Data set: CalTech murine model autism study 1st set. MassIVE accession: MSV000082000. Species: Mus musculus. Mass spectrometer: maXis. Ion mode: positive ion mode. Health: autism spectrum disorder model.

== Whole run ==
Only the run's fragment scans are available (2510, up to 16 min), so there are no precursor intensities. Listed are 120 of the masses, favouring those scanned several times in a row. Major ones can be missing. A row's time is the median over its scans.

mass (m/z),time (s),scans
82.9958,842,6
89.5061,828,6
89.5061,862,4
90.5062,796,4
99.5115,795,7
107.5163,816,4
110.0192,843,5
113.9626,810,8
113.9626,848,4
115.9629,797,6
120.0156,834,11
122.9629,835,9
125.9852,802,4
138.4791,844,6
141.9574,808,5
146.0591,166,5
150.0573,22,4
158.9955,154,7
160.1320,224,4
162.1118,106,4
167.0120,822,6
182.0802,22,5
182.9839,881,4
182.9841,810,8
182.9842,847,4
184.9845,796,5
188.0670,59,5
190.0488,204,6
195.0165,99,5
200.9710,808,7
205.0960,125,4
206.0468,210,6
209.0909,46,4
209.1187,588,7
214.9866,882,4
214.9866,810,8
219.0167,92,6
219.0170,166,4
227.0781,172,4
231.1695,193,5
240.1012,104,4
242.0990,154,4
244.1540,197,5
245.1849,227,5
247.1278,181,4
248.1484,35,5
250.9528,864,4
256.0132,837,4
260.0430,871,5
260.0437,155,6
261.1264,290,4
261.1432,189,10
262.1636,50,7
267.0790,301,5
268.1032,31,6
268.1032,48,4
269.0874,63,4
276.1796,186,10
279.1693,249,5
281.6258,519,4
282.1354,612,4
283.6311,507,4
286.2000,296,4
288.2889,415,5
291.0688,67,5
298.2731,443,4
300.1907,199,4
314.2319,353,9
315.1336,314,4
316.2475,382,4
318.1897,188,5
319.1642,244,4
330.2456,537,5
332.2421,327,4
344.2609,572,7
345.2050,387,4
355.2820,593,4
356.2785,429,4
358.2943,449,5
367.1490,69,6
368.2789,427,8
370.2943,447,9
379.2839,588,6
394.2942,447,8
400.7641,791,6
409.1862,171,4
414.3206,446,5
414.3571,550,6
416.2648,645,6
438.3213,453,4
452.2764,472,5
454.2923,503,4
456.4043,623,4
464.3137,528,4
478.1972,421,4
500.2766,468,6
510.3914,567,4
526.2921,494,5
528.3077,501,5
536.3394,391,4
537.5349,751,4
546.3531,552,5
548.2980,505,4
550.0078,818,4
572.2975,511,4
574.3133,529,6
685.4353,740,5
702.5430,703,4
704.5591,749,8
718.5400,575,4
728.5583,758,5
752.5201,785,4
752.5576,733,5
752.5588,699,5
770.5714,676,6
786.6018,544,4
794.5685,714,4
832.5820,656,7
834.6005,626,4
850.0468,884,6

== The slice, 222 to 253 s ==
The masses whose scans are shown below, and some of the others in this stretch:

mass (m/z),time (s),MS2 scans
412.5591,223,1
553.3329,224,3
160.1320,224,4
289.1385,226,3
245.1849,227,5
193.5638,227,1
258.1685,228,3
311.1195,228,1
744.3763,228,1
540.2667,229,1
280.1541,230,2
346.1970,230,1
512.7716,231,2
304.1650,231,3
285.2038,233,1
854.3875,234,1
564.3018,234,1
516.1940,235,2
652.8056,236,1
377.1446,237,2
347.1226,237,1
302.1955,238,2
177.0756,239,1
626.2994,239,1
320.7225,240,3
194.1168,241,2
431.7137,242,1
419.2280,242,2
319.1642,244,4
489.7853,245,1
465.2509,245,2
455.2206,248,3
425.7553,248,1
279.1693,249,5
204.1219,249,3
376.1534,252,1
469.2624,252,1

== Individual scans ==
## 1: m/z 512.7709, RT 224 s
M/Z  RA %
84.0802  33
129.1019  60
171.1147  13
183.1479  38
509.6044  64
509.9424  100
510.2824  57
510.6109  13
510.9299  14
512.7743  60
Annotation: Small ions: 84.0802 C5H10N+.

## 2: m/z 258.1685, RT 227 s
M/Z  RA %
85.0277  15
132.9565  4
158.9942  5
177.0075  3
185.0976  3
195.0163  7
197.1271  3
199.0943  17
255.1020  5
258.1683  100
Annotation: The ion is C13H24NO4+. A better scan would help confirm this.

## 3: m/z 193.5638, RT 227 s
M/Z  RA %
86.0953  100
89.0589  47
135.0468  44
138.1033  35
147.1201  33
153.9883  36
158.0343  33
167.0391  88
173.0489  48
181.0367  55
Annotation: No annotation.

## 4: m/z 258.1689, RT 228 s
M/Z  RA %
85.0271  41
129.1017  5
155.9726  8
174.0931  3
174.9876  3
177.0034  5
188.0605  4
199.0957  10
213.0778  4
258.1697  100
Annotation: Tentative composition C13H24NO4+.
Assigned peaks:
258.1697 C13H24NO4+ precursor
199.0957 C10H15O4+ (C3H9N lost)
85.0271 C4H5O2+ (C9H19NO2 lost)

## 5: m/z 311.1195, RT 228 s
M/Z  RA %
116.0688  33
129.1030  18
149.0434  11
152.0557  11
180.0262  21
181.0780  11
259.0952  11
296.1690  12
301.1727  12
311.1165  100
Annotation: Small ions: 116.0688 C5H10NO2+.

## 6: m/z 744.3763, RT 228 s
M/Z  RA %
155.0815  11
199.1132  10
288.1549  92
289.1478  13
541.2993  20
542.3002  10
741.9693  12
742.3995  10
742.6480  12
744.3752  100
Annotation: Neutral losses: C8H13NO5 to 541.2993.

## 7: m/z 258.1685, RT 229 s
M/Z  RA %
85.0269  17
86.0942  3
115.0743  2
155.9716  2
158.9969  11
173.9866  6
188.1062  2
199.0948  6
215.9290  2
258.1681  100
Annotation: Tentative composition C13H24NO4+.

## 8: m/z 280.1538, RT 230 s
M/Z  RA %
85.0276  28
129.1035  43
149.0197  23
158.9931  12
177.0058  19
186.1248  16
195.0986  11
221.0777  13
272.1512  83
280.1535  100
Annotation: Tentative composition C15H22NO4+. Much of the strong signal is not assigned to this ion.

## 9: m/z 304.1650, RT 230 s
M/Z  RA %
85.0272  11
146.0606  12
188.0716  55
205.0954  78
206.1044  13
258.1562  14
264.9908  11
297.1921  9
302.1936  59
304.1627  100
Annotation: [M+H]+ of C16H21N3O3; probably Val-trp, CC(C)C(N)C(=O)NC(Cc1c[nH]c2ccccc12)C(=O)O or a near isomer.

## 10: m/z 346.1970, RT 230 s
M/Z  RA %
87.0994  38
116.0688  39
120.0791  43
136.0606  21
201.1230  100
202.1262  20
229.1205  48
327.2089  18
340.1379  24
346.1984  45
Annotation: Tentative formulas, best first: C15H28N3O6+, score 0.09. Small ions: 116.0688 C5H10NO2+.

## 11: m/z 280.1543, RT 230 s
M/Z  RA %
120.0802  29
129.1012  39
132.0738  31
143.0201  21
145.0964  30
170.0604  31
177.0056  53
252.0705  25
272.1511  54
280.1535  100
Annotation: Tentative composition C15H22NO4+. A better scan would help confirm this. Much of the strong signal is not assigned to this ion.

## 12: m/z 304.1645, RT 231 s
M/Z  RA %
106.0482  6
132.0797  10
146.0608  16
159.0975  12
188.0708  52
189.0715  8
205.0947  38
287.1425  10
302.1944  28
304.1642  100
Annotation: [M+H]+ of C16H21N3O3; probably Val-trp, CC(C)C(N)C(=O)NC(Cc1c[nH]c2ccccc12)C(=O)O or a near isomer. Likely class: Carboxylic acids and derivatives.
Assigned peaks:
304.1642 C16H22N3O3+ precursor
205.0947 C11H13N2O2+ (C5H9NO lost)
188.0708 C11H10NO2+ (C5H12N2O lost)
132.0797 C9H10N+ (C7H12N2O3 lost)
106.0482 C3H8NO3+ (C13H14N2 lost)
Chance of each structure for C16H21N3O3 [M+H]+:
Val-trp, CC(C)C(N)C(=O)NC(Cc1c[nH]c2ccccc12)C(=O)O (0.43)
2-(2-aminopentanoylamino)-3-(1H-indol-3-yl)propanoic acid, CCCC(N)C(=O)NC(Cc1c[nH]c2ccccc12)C(=O)O (0.10)
not listed (0.47)

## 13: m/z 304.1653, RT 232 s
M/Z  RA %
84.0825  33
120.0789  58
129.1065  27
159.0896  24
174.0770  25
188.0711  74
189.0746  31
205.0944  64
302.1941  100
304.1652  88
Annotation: Tentative composition C16H22N3O3+.

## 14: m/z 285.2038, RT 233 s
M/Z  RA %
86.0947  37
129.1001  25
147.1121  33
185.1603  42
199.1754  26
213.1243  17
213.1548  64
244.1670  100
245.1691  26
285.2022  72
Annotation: Small ions: 86.0947 C5H12N+.

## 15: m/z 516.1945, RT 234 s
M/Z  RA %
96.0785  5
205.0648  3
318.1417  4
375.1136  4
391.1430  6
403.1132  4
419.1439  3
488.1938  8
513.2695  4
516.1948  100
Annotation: Unknown.

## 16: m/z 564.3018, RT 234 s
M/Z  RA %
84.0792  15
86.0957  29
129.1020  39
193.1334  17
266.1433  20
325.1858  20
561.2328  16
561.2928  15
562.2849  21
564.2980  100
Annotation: Tentative composition C28H48NNaO7P+. A better scan would help confirm this.

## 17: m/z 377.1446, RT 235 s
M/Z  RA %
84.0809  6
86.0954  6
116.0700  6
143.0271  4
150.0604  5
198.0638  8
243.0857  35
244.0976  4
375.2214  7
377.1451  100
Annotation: [M+H]+ of C17H20N4O6; best candidate, uncertain: Riboflavin, Cc1cc2nc3c(=O)[nH]c(=O)nc-3n(CC(O)C(O)C(O)CO)c2cc1C. Likely class: Pteridines and derivatives.
Assigned peaks:
377.1451 C17H21N4O6+ precursor
198.0638 C11H8N3O+ (C6H13NO5 lost)
116.0700 C5H10NO2+
86.0954 C5H12N+
84.0809 C5H10N+
Chance of each structure for C17H20N4O6 [M+H]+:
Riboflavin, Cc1cc2nc3c(=O)[nH]c(=O)nc-3n(CC(O)C(O)C(O)CO)c2cc1C (0.58)
Cc1ccc2c(nc3c(=O)[nH]c(=O)nc-3n2CC(O)C(O)C(O)CO)c1C (0.09)
not listed (0.33)

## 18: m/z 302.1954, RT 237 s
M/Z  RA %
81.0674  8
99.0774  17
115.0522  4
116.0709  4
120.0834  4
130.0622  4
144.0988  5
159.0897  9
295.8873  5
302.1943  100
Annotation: Tentative composition C15H28NO5+.

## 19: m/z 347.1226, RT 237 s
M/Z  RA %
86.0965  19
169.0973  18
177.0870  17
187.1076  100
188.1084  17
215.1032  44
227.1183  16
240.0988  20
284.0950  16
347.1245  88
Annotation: Small ions: 86.0965 C5H12N+.

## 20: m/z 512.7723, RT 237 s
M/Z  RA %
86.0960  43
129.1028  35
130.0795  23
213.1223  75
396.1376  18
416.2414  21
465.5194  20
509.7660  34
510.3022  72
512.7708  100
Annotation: Small ions: 129.1028 C6H13N2O+, 86.0960 C5H12N+.

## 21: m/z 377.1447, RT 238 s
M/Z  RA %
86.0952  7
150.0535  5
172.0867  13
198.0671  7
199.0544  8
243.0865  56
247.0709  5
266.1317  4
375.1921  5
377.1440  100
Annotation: [M+H]+ of C17H20N4O6; best candidate, uncertain: Riboflavin, Cc1cc2nc3c(=O)[nH]c(=O)nc-3n(CC(O)C(O)C(O)CO)c2cc1C.
Assigned peaks:
377.1440 C17H21N4O6+ precursor
247.0709 C12H11N2O4+ (C5H10N2O2 lost)
172.0867 C10H10N3+
150.0535 C8H8NO2+
86.0952 C5H12N+
Chance of each structure for C17H20N4O6 [M+H]+:
Riboflavin, Cc1cc2nc3c(=O)[nH]c(=O)nc-3n(CC(O)C(O)C(O)CO)c2cc1C (0.58)
Cc1ccc2c(nc3c(=O)[nH]c(=O)nc-3n2CC(O)C(O)C(O)CO)c1C (0.05)
not listed (0.37)

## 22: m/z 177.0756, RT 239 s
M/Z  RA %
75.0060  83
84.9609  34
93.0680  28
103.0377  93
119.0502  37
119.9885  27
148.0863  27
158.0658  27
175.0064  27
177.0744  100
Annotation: Ion C7H13O5+, likely [M+H]+ of C7H12O5; structure open. Much of the strong signal is not assigned to this ion.

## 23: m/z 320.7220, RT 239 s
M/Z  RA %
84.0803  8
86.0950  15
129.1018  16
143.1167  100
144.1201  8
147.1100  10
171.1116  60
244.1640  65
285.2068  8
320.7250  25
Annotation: Small ions: 86.0950 C5H12N+, 84.0803 C5H10N+.

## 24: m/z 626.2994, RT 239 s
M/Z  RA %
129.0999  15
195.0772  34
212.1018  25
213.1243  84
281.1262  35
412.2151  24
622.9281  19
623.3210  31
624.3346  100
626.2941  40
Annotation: Unknown.

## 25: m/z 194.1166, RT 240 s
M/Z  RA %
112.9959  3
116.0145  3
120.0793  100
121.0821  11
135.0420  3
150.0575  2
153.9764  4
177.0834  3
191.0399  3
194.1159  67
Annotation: Ion C11H16NO2+, likely [M+H]+ of C11H15NO2; structure open. A better scan would help confirm this.
Assigned peaks:
194.1159 C11H16NO2+ precursor
120.0793 C8H10N+ (C3H6O2 lost)

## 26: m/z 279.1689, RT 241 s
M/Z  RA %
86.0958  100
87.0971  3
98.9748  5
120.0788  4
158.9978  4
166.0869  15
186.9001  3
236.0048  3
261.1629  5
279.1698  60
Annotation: Tentatively H-Ile-Phe, CCC(C)C(N)C(=O)NC(Cc1ccccc1)C(=O)O or a related isomer (C15H22N2O3, [M+H]+). Likely class: Carboxylic acids and derivatives.
Assigned peaks:
279.1698 C15H23N2O3+ precursor
120.0788 C8H10N+ (C7H13NO3 lost)
86.0958 C5H12N+ (C10H11NO3 lost)
Chance of each structure for C15H22N2O3 [M+H]+:
H-Ile-Phe, CCC(C)C(N)C(=O)NC(Cc1ccccc1)C(=O)O (0.33)
H-Leu-Phe-OH, CC(C)CC(N)C(=O)NC(Cc1ccccc1)C(=O)O (0.22)
not listed (0.45)

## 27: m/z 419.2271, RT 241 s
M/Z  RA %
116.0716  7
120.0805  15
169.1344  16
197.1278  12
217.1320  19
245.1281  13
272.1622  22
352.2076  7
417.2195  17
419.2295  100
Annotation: Small ions: 120.0805 C8H10N+.

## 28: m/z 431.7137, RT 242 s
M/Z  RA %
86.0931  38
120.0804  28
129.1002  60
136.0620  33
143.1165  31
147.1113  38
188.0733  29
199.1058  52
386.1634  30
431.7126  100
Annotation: Small ions: 147.1113 C6H15N2O2+, 120.0804 C8H10N+.

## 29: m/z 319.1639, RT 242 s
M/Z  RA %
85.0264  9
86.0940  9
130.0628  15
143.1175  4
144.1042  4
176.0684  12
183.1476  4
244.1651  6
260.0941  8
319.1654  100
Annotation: Tentative composition C17H23N2O4+.

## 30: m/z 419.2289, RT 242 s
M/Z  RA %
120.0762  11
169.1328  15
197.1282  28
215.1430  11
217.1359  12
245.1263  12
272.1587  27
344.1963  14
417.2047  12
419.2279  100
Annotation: Neutral losses: C2H5NO2 to 344.1963.

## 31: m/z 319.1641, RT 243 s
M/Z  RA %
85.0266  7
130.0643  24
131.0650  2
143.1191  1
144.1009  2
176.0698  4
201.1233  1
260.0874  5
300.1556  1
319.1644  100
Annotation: [M+H]+ of C17H22N2O4; best candidate, uncertain: C[N+](C)(C)CC(CC(=O)[O-])OC(=O)Cc1c[nH]c2ccccc12.
Assigned peaks:
319.1644 C17H23N2O4+ precursor
201.1233 C9H17N2O3+ (C8H6O lost)
176.0698 C10H10NO2+ (C7H13NO2 lost)
144.1009 C7H14NO2+ (C10H9NO2 lost)
130.0643 C9H8N+ (C8H15NO4 lost)
Chance of each structure for C17H22N2O4 [M+H]+:
C[N+](C)(C)CC(CC(=O)[O-])OC(=O)Cc1c[nH]c2ccccc12 (0.60)
not listed (0.40)

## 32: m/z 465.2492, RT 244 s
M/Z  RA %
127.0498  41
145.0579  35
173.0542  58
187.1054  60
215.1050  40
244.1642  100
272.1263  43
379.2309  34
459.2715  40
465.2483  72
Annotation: Tentative composition C26H33N4O4+. This spectrum alone may not be enough to confirm it.
Assigned peaks:
465.2483 C26H33N4O4+ precursor
272.1263 C16H18NO3+ (C10H15N3O lost)
244.1642 C11H22N3O3+
215.1050 C14H15O2+
187.1054 C8H15N2O3+
173.0542 C6H9N2O4+
127.0498 C5H7N2O2+
Chance of each structure for C26H32N4O4 [M+H]+:
CCC(C)C(NC(=O)C(N)Cc1ccccc1)C(=O)NC(Cc1c[nH]c2ccccc12)C(=O)O (0.22)
not listed (0.78)

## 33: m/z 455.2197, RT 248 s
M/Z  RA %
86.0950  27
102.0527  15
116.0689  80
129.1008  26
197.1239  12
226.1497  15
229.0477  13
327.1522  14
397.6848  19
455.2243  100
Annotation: Small ions: 116.0689 C5H10NO2+, 86.0950 C5H12N+.

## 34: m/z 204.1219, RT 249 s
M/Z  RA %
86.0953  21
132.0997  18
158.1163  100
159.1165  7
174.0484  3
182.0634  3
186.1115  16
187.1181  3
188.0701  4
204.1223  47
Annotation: The ion is C9H18NO4+. A better scan would help confirm this.
Assigned peaks:
204.1223 C9H18NO4+ precursor
186.1115 C9H16NO3+ (H2O lost)
158.1163 C8H16NO2+ (CH2O2 lost)
86.0953 C5H12N+ (C4H6O4 lost)

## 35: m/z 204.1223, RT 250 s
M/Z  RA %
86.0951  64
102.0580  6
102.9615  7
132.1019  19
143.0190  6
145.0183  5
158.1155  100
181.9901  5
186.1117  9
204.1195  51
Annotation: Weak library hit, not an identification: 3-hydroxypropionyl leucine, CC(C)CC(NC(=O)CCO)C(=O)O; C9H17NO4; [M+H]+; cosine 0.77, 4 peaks. Tentative formulas, best first: C9H18NO4+, score 0.93. Top candidate: [M+H]+ of C9H17NO4. If C9H18NO4+: fragments: 186.1117 C9H16NO3+, 158.1155 C8H16NO2+, 132.1019 C6H14NO2+, 86.0951 C5H12N+. Neutral losses: CH2O2 to 158.1155.

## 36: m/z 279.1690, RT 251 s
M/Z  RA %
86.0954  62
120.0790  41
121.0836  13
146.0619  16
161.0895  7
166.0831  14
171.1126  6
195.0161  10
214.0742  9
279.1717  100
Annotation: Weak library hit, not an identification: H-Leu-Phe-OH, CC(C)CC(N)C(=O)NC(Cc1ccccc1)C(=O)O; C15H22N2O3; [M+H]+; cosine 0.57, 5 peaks. Tentative formulas, best first: C15H23N2O3+, score 0.27. Small ions: 86.0954 C5H12N+.

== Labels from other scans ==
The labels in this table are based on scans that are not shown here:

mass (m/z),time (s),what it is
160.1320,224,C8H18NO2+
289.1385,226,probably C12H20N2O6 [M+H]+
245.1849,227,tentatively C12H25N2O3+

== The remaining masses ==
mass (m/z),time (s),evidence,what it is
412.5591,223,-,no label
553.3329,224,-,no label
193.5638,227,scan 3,no label
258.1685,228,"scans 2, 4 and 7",probably C13H24NO4+
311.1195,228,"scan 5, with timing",probably [M+Na]+ of the molecule that gives 289.1385 (C12H20N2O6)
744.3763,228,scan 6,no label
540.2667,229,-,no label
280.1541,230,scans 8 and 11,tentatively C15H22NO4+ (the spectrum may be mixed)
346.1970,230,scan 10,no label
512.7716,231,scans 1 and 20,no label
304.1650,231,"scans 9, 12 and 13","likely Val-trp or an isomer, C16H21N3O3 [M+H]+"
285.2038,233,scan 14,no label
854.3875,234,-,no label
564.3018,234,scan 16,tentatively C28H48NNaO7P+
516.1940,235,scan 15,no label
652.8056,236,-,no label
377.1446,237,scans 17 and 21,"tentatively Riboflavin, C17H20N4O6 [M+H]+"
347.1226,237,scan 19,no label
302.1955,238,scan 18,tentatively C15H28NO5+
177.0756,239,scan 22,probably C7H12O5 [M+H]+ (the spectrum may be mixed)
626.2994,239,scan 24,no label
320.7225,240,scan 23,no label
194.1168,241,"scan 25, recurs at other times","probably C11H15NO2 [M+H]+ (perhaps background, or a peak's tail)"
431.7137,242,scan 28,no label
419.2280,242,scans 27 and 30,no label
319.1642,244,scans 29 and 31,"tentatively C[N+](C)(C)CC(CC(=O)[O-])OC(=O)Cc1c[nH]c2ccccc12, C17H22N2O4 [M+H]+"
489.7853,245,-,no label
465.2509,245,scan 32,tentatively C26H33N4O4+
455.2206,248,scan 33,no label
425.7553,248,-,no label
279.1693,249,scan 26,"tentatively H-Ile-Phe or an isomer, C15H22N2O3 [M+H]+"
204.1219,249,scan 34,probably C9H18NO4+
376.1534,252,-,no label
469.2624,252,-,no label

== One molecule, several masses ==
- At 226 s, 2 masses probably come from one molecule, C12H20N2O6: 289.1385 [M+H]+ and 311.1195 [M+Na]+.